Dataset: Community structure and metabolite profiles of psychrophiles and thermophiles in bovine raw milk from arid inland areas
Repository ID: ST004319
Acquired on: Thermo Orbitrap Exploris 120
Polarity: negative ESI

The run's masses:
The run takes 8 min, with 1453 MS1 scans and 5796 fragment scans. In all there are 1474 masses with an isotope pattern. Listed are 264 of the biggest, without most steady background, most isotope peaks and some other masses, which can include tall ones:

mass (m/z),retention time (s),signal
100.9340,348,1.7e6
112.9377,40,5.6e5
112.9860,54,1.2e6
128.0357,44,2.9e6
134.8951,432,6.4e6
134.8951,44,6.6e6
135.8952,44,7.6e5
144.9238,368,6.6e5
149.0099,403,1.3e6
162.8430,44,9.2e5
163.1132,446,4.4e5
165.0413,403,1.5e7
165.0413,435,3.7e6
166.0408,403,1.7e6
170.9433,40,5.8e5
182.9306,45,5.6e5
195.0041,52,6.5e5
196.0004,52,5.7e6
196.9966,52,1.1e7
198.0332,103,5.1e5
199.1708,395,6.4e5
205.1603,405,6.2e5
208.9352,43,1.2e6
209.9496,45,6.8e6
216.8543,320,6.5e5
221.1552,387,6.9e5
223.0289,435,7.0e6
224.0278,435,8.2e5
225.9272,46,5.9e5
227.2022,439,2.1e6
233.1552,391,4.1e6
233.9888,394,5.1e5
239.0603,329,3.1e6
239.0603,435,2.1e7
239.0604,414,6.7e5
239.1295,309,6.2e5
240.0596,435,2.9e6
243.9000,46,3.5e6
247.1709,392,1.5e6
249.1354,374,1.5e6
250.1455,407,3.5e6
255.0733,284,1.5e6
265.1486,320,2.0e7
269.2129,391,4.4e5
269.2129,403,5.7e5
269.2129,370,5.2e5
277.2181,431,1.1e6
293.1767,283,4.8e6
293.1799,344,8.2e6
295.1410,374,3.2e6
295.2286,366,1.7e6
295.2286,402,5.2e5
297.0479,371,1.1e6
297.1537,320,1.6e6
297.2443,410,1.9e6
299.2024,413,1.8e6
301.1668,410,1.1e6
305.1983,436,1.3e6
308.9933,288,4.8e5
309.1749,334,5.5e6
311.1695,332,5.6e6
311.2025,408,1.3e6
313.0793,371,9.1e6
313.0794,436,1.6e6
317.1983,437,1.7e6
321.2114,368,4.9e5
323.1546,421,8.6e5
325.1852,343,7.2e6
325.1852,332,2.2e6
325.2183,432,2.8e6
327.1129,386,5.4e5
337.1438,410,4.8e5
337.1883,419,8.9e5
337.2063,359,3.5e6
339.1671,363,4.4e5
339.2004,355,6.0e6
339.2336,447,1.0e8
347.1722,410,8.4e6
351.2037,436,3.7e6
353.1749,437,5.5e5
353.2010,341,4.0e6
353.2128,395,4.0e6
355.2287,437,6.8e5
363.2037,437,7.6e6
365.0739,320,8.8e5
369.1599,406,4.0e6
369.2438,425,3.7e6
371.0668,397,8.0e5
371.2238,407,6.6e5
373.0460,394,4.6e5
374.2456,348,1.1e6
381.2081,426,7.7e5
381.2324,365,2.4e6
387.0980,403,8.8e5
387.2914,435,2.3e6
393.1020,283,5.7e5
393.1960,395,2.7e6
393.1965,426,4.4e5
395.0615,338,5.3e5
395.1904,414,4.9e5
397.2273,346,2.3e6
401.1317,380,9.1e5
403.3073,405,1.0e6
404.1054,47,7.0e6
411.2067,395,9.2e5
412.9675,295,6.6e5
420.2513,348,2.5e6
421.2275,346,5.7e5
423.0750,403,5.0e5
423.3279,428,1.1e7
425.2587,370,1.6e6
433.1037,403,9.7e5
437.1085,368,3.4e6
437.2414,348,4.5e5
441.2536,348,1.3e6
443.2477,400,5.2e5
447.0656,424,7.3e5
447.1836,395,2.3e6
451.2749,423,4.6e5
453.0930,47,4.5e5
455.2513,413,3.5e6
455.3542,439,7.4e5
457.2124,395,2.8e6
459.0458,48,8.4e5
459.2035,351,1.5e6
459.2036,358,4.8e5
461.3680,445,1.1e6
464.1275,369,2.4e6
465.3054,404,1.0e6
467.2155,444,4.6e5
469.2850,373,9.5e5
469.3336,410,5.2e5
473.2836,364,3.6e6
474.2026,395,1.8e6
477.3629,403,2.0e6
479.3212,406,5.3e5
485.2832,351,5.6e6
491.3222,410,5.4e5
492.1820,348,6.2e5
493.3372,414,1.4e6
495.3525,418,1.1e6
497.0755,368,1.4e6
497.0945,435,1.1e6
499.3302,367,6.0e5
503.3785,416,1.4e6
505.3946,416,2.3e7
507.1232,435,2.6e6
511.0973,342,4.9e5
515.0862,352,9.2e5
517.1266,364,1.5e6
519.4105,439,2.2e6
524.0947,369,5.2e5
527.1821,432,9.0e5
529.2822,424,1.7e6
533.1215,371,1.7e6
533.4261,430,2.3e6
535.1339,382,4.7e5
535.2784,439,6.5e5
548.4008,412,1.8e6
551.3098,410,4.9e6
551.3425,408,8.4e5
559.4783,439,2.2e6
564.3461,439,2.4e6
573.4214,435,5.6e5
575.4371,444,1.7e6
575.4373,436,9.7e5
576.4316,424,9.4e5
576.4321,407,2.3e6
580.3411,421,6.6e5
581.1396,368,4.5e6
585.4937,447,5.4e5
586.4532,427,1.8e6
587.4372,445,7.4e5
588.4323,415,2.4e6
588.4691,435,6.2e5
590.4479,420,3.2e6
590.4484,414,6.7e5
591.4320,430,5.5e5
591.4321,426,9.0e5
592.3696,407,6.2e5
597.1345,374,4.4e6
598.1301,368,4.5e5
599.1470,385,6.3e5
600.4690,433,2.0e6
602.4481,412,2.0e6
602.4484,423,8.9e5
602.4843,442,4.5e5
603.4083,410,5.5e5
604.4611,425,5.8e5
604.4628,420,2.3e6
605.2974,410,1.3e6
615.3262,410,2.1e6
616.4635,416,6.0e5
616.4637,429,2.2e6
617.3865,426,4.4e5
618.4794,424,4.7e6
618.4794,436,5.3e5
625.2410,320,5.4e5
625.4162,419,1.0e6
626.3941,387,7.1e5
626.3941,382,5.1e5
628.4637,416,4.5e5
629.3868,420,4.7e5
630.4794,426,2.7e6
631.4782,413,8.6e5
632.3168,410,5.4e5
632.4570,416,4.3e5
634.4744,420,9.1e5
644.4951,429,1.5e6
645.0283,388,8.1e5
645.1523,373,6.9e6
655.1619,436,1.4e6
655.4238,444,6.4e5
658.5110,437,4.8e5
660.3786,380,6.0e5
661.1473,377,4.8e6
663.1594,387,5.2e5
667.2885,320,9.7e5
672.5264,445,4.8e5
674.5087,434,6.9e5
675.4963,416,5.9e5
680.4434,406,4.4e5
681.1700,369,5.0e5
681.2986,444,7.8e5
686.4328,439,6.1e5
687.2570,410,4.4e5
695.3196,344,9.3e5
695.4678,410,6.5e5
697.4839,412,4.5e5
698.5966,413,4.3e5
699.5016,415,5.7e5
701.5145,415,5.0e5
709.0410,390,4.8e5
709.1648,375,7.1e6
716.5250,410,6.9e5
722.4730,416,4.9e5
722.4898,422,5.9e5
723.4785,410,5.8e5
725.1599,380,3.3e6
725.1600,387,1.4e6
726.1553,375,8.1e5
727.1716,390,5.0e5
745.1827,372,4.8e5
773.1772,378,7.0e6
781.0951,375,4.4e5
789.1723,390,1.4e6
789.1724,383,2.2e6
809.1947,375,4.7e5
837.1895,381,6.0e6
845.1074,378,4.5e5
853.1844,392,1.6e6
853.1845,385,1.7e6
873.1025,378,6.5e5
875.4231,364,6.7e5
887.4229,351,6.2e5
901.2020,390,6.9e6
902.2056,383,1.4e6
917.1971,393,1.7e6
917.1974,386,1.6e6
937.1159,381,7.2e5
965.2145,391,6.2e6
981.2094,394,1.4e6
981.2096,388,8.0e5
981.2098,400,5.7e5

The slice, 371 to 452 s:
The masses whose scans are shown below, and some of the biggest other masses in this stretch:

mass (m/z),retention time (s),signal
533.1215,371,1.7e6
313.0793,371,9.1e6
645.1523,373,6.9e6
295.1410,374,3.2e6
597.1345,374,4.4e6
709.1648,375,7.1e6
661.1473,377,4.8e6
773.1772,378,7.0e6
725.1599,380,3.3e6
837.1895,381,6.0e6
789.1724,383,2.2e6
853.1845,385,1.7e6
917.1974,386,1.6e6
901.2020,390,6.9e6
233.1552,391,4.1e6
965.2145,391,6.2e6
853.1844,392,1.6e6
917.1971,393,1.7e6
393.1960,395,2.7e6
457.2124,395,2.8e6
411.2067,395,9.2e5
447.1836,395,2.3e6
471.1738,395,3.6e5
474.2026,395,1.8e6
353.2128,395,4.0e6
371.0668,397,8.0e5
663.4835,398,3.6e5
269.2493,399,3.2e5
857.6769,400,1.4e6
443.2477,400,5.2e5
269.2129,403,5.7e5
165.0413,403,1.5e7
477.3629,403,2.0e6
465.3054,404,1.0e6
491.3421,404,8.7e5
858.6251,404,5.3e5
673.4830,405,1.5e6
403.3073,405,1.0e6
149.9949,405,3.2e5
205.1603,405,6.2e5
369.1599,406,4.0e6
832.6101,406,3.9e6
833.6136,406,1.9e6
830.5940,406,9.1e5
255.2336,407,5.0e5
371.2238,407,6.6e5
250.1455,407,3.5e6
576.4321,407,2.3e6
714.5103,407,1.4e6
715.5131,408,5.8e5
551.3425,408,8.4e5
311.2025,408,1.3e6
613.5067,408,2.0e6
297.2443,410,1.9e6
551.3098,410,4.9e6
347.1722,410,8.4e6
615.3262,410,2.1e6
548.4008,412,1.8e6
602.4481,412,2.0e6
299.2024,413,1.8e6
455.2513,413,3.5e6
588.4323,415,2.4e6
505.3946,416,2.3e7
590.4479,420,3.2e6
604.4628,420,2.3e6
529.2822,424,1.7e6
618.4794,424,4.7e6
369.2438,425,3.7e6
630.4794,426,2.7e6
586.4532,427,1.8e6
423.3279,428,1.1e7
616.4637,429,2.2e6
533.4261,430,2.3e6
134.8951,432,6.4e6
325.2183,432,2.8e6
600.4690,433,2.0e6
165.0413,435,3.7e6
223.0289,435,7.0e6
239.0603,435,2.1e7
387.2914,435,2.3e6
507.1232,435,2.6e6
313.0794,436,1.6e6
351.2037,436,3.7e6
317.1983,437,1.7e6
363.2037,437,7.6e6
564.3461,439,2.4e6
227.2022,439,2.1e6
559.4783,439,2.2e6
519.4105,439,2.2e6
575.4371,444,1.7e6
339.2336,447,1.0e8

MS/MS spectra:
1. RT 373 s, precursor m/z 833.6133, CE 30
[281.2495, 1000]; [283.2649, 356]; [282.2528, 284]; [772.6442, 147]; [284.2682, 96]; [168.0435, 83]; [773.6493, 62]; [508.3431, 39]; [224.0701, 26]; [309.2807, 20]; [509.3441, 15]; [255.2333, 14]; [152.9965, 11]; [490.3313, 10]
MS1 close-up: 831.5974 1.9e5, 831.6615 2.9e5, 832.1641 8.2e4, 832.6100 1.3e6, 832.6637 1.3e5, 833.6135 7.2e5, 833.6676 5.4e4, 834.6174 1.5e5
[M+HCOO]- of PC 36:1, C44H86NO8P. The selected precursor is its M+1 isotope peak. Confidence 0.91.

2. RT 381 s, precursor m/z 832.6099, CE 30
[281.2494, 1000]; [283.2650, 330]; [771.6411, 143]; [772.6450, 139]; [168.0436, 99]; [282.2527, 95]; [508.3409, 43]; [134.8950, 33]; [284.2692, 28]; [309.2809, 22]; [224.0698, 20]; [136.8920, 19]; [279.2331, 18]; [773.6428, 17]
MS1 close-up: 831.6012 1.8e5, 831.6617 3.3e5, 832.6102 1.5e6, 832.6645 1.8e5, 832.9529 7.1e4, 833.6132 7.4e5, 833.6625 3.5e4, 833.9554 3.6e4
[M+HCOO]- of PC 36:1, C44H86NO8P. Confidence 0.98.
Assigned peaks: 168.0436 C4H11NO4P-; 281.2494 C18H33O2-; 283.2650 C18H35O2-; 508.3409 C25H51NO7P-

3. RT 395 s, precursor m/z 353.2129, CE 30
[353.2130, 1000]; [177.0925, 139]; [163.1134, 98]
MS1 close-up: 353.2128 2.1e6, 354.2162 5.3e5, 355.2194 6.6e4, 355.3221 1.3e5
C23H29O3-; most likely C23H30O3 as [M-H]-. No structure assigned. Confidence 1.00. Class: Benzene and substituted derivatives.
Candidates for C23H30O3 [M-H]-, with the chance of each: Cc1cc(Cc2cc(C)cc(C(C)(C)C=O)c2O)c(O)c(C(C)(C)C)c1 (in silico): 10%; Cc1cc(C(C)(C)C)cc(Cc2cc(C(C)(C)C)cc(C=O)c2O)c1O: 9%; Cc1cc(Cc2cc(C=O)cc(C(C)(C)C)c2O)c(O)c(C(C)(C)C)c1 (in silico): 4%; bis(3-tert-butyl-2-hydroxy-5-methylphenyl)methanone, Cc1cc(C(=O)c2cc(C)cc(C(C)(C)C)c2O)c(O)c(C(C)(C)C)c1: 3%; other: 74%
Assigned peaks: 163.1134 C11H15O-; 177.0925 C11H13O2-; 353.2130 precursor

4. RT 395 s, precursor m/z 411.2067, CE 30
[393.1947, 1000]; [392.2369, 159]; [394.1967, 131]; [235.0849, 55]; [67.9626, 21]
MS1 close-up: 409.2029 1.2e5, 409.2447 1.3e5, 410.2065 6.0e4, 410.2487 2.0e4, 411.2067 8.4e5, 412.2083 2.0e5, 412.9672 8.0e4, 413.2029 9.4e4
Ranked ion formulas (unconfirmed): C21H32ClN2O4-, score 0.18.

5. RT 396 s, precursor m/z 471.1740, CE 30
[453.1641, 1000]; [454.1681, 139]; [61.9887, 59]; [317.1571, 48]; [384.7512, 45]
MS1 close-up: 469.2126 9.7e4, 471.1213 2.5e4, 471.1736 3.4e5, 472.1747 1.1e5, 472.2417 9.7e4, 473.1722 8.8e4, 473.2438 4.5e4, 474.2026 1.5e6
Losses from the precursor: H2O to 453.1641. Ranked ion formulas (unconfirmed): C31H23N2O3-, score 0.23.

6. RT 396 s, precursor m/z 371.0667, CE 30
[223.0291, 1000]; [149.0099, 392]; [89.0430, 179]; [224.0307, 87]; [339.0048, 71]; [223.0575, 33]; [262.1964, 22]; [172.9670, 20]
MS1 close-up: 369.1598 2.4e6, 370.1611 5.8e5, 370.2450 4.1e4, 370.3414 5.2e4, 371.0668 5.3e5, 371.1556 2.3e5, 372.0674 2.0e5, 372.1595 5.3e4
Not annotated.

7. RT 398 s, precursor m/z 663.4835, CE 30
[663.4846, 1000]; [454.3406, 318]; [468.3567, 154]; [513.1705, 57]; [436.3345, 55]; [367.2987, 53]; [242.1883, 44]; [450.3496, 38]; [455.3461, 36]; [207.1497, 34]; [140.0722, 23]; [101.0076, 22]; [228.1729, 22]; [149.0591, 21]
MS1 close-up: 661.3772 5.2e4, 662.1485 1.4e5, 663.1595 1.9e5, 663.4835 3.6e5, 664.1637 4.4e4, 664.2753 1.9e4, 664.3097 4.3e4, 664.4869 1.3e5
Unknown.

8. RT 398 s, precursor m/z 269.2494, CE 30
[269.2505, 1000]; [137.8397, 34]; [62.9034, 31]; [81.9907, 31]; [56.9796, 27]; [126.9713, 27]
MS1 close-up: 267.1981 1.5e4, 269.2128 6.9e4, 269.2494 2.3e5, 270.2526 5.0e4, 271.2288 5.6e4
Tentative composition C17H33O2-.

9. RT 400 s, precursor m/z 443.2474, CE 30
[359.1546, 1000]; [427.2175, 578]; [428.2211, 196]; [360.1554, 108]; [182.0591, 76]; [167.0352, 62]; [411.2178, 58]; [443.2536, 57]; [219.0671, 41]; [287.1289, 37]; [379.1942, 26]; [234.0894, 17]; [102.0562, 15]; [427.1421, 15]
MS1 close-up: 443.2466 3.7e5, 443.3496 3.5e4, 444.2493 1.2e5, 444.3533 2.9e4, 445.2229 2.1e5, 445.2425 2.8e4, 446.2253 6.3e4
Ranked ion formulas (unconfirmed): C23H39O6S-, score 0.17.

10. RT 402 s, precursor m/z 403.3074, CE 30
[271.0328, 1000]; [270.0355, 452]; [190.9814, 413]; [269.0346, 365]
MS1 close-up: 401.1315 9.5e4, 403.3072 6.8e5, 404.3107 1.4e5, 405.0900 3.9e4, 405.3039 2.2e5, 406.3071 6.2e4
Tentative composition C22H43O6-. Some main peaks are unassigned, so the spectrum may be mixed.

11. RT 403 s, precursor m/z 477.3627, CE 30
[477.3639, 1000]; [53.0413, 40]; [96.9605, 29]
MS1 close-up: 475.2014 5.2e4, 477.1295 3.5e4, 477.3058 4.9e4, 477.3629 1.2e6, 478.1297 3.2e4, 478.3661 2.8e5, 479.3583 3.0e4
Tentative composition C26H53O5S-.

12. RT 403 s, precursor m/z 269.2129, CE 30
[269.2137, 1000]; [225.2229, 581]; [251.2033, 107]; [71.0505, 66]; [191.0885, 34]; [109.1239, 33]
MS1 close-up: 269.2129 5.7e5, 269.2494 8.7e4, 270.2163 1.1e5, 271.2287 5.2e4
C16H29O3-; most likely C16H30O3 as [M-H]-. No structure assigned. Confidence 0.89.
Assigned peaks: 71.0505 C4H7O-; 225.2229 C15H29O-; 251.2033 C16H27O2-; 269.2137 precursor

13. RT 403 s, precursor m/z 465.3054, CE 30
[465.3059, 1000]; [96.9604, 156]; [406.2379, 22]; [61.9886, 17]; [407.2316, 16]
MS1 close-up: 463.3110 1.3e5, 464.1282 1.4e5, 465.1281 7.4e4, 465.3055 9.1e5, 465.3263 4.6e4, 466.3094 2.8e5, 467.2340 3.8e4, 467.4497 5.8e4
Composition C27H45O4S-; not identified further. Confidence 1.00. Class: Steroids and steroid derivatives.
Assigned peaks: 96.9604 HO4S-; 465.3059 precursor

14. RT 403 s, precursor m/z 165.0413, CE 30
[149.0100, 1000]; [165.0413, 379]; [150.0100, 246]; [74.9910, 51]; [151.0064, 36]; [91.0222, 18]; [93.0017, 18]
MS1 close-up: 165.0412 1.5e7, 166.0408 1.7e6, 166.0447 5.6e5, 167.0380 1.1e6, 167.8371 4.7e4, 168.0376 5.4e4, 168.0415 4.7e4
Ranked ion formulas (unconfirmed): C6H13OS2-, score 0.59. The first would be C6H14OS2 as [M-H]-. Under C6H13OS2-: fragments: 149.0100 C5H9OS2-, 74.9910 C2H3OS-.

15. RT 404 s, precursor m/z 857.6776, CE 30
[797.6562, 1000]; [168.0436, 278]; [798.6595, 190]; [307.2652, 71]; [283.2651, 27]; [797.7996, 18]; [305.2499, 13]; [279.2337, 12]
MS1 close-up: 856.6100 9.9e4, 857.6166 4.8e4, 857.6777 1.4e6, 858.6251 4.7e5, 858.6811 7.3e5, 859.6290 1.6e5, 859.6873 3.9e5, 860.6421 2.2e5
Lipid: SM 42:2;O2 (C47H93N2O6P, [M+HCOO]-).
Assigned peaks: 168.0436 C4H11NO4P-; 307.2652 C20H35O2-; 797.6562 C46H90N2O6P-

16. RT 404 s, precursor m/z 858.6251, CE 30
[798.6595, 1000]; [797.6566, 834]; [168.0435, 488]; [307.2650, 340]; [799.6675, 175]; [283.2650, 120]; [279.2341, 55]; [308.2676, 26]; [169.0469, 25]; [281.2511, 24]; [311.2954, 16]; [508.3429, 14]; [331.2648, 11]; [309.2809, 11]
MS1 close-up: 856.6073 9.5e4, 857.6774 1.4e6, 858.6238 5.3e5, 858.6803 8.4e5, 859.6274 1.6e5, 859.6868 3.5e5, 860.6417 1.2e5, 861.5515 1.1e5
Tentative composition C47H89NO10P-. The spectrum may be mixed.

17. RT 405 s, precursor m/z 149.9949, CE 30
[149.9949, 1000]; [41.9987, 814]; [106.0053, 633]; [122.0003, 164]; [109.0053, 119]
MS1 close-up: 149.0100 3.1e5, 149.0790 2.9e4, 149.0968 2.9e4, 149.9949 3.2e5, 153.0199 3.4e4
C5N3O3-; most likely C5HN3O3 as [M-H]-. No structure assigned.

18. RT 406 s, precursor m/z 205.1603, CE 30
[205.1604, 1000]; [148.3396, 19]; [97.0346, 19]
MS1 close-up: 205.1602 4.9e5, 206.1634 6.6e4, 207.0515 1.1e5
Tentative composition C14H21O-. A better scan would help confirm this.

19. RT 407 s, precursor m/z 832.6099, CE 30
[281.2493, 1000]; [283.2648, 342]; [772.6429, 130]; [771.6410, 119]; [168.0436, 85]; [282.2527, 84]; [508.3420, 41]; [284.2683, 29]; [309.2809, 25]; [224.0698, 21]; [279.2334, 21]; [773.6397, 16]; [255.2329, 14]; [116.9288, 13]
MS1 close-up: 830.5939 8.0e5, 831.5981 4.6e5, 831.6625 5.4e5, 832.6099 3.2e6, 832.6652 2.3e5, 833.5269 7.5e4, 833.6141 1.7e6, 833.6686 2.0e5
[M+HCOO]- of PC 36:1, C44H86NO8P. Confidence 0.98.
Assigned peaks: 168.0436 C4H11NO4P-; 281.2493 C18H33O2-; 283.2648 C18H35O2-; 508.3420 C25H51NO7P-

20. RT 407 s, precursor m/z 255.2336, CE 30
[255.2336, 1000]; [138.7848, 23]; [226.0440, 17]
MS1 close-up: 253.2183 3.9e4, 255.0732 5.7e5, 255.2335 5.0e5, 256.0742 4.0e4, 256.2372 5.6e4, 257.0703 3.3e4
Tentative composition C16H31O2-. A better scan would help confirm this. The spectrum may be mixed.

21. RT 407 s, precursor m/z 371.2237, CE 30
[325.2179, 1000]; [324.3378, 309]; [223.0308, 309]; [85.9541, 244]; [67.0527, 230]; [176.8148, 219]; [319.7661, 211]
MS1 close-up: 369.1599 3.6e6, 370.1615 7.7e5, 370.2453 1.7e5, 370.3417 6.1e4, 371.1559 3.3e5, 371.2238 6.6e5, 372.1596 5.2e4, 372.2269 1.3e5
Tentative composition C23H31O4-.

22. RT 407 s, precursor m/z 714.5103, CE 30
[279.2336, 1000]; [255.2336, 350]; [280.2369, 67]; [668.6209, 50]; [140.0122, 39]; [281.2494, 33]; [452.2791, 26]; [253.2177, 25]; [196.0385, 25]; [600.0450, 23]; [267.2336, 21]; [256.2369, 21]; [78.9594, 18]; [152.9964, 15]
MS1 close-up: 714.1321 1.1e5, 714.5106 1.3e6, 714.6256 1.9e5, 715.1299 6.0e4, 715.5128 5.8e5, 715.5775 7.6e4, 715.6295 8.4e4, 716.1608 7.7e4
phosphatidylethanolamine; PE 16:0_18:2; C39H74NO8P; [M-H]-.
Assigned peaks: 255.2336 C16H31O2-; 279.2336 C18H31O2-

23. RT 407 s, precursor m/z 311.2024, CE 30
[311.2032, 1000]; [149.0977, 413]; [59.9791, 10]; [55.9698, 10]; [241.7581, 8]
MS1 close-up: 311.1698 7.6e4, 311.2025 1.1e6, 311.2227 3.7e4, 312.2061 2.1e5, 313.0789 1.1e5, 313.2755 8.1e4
C21H27O2-; most likely C21H28O2 as [M-H]-. No structure assigned. Confidence 0.84. Class: Benzene and substituted derivatives.
Candidates for C21H28O2 [M-H]-, with the chance of each: dydrogesterone, CC(=O)C1CCC2C3C=CC4=CC(=O)CCC4(C)C3CCC12C: 14%; other: 86%
Assigned peaks: 149.0977 C10H13O-; 311.2032 precursor

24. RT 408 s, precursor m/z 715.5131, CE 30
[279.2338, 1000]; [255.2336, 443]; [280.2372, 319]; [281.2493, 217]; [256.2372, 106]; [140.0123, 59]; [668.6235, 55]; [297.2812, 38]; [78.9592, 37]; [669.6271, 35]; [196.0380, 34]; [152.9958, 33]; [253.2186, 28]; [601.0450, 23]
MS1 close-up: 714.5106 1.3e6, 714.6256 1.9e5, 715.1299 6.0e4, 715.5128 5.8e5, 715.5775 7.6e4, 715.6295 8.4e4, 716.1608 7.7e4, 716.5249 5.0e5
Likely the lipid PE 34:2 (C39H74NO8P, [M-H]-). The selected precursor is its M+1 isotope peak. Confidence 0.70.

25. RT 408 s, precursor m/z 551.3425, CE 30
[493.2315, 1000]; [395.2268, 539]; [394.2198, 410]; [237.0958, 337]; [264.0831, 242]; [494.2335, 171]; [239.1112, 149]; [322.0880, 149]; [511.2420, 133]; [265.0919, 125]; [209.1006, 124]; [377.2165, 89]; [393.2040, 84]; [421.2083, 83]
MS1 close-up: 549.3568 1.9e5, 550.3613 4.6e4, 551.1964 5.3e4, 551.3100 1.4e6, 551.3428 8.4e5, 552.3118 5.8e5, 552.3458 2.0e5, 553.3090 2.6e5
C31H51O6S-; most likely C31H52O6S as [M-H]-. No structure assigned. Confidence 0.78. The spectrum may be mixed.
Assigned peaks: 209.1006 C12H17OS-; 237.0958 C13H17O2S-; 239.1112 C13H19O2S-; 264.0831 C14H16O3S-•; 265.0919 C14H17O3S-; 322.0880 C16H18O5S-•; 377.2165 C22H33O3S-; 394.2198 C22H34O4S-•; 395.2268 C22H35O4S-; 421.2083 C23H33O5S-

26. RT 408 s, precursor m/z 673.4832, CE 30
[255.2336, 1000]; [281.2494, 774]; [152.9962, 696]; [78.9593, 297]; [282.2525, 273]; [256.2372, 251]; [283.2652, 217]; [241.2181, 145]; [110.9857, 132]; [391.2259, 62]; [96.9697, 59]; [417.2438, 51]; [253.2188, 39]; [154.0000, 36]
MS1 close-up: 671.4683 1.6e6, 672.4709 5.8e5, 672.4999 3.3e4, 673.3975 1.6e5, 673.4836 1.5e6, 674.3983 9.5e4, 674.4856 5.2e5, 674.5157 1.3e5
[M-H]- of PA 16:0_18:1, C37H71O8P (rule-based lipid annotation).
Assigned peaks: 78.9593 O3P-; 96.9697 H2O4P-; 110.9857 CH4O4P-; 152.9962 C3H6O5P-; 241.2181 C15H29O2-; 255.2336 C16H31O2-; 281.2494 C18H33O2-; 283.2652 C18H35O2-; 391.2259 C19H36O6P-; 417.2438 C21H38O6P-

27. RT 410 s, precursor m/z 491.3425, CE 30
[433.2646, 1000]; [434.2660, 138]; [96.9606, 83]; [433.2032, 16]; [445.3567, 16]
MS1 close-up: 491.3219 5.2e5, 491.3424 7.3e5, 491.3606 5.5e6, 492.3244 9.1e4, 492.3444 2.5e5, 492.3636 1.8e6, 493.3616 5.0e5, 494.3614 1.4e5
Ranked ion formulas (unconfirmed): C26H51O6S-, score 0.29. The spectrum may be mixed.

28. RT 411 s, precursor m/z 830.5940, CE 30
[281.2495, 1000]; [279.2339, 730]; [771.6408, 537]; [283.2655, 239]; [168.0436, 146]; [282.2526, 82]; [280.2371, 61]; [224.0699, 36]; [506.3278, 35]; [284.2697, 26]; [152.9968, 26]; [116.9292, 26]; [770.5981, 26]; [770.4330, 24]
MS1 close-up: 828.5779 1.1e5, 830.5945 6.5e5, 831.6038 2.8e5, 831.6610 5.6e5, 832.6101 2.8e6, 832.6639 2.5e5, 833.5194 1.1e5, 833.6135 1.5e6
C45H85NO10P-; most likely C44H84NO8P as [M+HCOO]-. No structure assigned. Confidence 0.98. Class: Glycerophospholipids.
Assigned peaks: 168.0436 C4H11NO4P-; 279.2339 C18H31O2-; 281.2495 C18H33O2-; 283.2655 C18H35O2-

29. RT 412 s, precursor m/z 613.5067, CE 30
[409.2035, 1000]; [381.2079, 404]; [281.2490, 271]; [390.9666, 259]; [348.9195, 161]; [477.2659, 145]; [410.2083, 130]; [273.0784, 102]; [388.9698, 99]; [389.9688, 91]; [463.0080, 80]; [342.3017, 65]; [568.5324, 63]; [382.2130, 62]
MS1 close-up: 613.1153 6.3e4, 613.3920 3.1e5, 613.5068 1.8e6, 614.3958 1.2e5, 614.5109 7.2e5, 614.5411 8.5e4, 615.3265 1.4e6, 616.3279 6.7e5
Tentative composition C36H69O7-. A better scan would help confirm this.

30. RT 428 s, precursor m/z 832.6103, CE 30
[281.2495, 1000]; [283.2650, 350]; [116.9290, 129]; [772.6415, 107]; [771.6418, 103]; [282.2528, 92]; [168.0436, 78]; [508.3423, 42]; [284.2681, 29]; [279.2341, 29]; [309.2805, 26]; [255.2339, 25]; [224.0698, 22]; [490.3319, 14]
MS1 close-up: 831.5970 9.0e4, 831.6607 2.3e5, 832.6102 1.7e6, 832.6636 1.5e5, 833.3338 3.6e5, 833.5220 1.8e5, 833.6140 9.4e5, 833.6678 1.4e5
[M+HCOO]- of PC 36:1, C44H86NO8P. Confidence 0.98.
Assigned peaks: 168.0436 C4H11NO4P-; 281.2495 C18H33O2-; 283.2650 C18H35O2-; 508.3423 C25H51NO7P-

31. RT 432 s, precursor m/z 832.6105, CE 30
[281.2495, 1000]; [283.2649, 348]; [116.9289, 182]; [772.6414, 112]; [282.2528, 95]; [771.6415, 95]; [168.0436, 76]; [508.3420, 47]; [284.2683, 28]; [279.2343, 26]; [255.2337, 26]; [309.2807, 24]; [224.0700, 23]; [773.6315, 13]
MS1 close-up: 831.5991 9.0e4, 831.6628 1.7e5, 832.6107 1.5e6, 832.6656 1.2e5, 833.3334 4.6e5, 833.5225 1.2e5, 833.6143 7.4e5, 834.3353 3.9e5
[M+HCOO]- of PC 36:1, C44H86NO8P. Confidence 0.97.
Assigned peaks: 168.0436 C4H11NO4P-; 281.2495 C18H33O2-; 283.2649 C18H35O2-; 508.3420 C25H51NO7P-

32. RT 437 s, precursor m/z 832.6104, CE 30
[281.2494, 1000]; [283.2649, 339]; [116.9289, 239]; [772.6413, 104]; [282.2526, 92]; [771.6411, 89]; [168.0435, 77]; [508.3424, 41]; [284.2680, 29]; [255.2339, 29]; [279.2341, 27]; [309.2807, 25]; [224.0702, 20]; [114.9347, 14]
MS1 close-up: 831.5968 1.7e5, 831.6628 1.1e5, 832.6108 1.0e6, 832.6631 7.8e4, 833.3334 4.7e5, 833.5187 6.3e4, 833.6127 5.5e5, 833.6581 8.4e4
[M+HCOO]- of PC 36:1, C44H86NO8P. Confidence 0.97.
Assigned peaks: 168.0435 C4H11NO4P-; 281.2494 C18H33O2-; 283.2649 C18H35O2-; 508.3424 C25H51NO7P-

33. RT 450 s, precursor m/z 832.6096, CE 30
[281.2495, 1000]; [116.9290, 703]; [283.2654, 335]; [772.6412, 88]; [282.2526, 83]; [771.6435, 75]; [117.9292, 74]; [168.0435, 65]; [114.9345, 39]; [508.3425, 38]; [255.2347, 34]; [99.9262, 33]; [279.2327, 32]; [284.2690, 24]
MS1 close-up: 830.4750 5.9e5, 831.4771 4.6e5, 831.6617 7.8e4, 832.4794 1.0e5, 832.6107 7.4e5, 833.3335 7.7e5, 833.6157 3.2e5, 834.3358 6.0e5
C45H87NO10P-; most likely C44H86NO8P as [M+HCOO]-. No structure assigned. Confidence 0.85. Class: Glycerophospholipids. The spectrum may be mixed.
Assigned peaks: 168.0435 C4H11NO4P-; 281.2495 C18H33O2-; 283.2654 C18H35O2-

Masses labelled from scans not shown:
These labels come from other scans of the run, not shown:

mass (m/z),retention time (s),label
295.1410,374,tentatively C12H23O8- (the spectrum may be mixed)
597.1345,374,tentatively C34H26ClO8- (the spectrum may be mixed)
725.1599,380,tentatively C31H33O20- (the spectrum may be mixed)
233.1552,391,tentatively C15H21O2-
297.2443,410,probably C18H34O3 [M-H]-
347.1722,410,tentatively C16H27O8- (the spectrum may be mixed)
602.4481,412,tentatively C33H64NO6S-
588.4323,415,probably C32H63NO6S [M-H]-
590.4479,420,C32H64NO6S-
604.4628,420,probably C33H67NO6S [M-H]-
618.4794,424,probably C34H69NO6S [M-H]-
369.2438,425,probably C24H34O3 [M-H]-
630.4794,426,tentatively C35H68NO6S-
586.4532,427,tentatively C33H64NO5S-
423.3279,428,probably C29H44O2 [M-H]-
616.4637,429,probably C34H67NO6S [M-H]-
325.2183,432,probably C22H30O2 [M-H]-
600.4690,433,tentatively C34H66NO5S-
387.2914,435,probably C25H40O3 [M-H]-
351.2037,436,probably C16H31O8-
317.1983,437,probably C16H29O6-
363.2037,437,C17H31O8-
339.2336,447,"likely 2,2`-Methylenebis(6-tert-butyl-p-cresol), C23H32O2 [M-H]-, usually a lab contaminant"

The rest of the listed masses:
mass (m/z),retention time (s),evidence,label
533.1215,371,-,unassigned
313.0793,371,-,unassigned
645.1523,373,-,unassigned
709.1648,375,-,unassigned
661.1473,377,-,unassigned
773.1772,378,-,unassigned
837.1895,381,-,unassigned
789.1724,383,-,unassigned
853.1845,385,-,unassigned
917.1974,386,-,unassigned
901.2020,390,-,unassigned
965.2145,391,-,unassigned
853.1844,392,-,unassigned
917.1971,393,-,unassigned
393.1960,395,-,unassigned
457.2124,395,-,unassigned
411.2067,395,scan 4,unassigned
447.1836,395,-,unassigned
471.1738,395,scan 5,unassigned
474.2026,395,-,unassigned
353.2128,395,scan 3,probably C23H30O3 [M-H]-
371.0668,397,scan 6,unassigned
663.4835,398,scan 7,unassigned
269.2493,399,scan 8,tentatively C17H33O2-
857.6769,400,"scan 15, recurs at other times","SM 42:2;O2, C47H93N2O6P [M+HCOO]- (perhaps background, or a peak's tail)"
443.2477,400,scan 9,unassigned
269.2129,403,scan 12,probably C16H30O3 [M-H]-
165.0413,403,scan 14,unassigned
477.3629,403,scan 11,tentatively C26H53O5S-
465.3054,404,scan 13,C27H45O4S-
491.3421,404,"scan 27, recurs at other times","unassigned (perhaps background, or a peak's tail)"
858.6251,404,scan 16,tentatively C47H89NO10P- (the spectrum may be mixed)
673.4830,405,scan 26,"PA 16:0_18:1, C37H71O8P [M-H]-"
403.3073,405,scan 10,tentatively C22H43O6- (the spectrum may be mixed)
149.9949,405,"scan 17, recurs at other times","probably C5HN3O3 [M-H]- (perhaps background, or a peak's tail)"
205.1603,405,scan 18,tentatively C14H21O-
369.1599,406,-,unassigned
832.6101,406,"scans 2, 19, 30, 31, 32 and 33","PC 36:1, C44H86NO8P [M+HCOO]-"
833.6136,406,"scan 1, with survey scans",probably an isotope peak of 832.6101
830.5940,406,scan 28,probably C44H84NO8P [M+HCOO]-
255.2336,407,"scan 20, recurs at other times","tentatively C16H31O2- (the spectrum may be mixed) (perhaps background, or a peak's tail)"
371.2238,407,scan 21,tentatively C23H31O4-
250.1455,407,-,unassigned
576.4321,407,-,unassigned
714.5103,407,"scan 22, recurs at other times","PE 16:0_18:2, C39H74NO8P [M-H]- (perhaps background, or a peak's tail)"
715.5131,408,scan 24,perhaps an isotope peak of C39H73NO8P-
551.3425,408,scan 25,probably C31H52O6S [M-H]- (the spectrum may be mixed)
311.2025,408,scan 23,probably C21H28O2 [M-H]-
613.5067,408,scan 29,tentatively C36H69O7-
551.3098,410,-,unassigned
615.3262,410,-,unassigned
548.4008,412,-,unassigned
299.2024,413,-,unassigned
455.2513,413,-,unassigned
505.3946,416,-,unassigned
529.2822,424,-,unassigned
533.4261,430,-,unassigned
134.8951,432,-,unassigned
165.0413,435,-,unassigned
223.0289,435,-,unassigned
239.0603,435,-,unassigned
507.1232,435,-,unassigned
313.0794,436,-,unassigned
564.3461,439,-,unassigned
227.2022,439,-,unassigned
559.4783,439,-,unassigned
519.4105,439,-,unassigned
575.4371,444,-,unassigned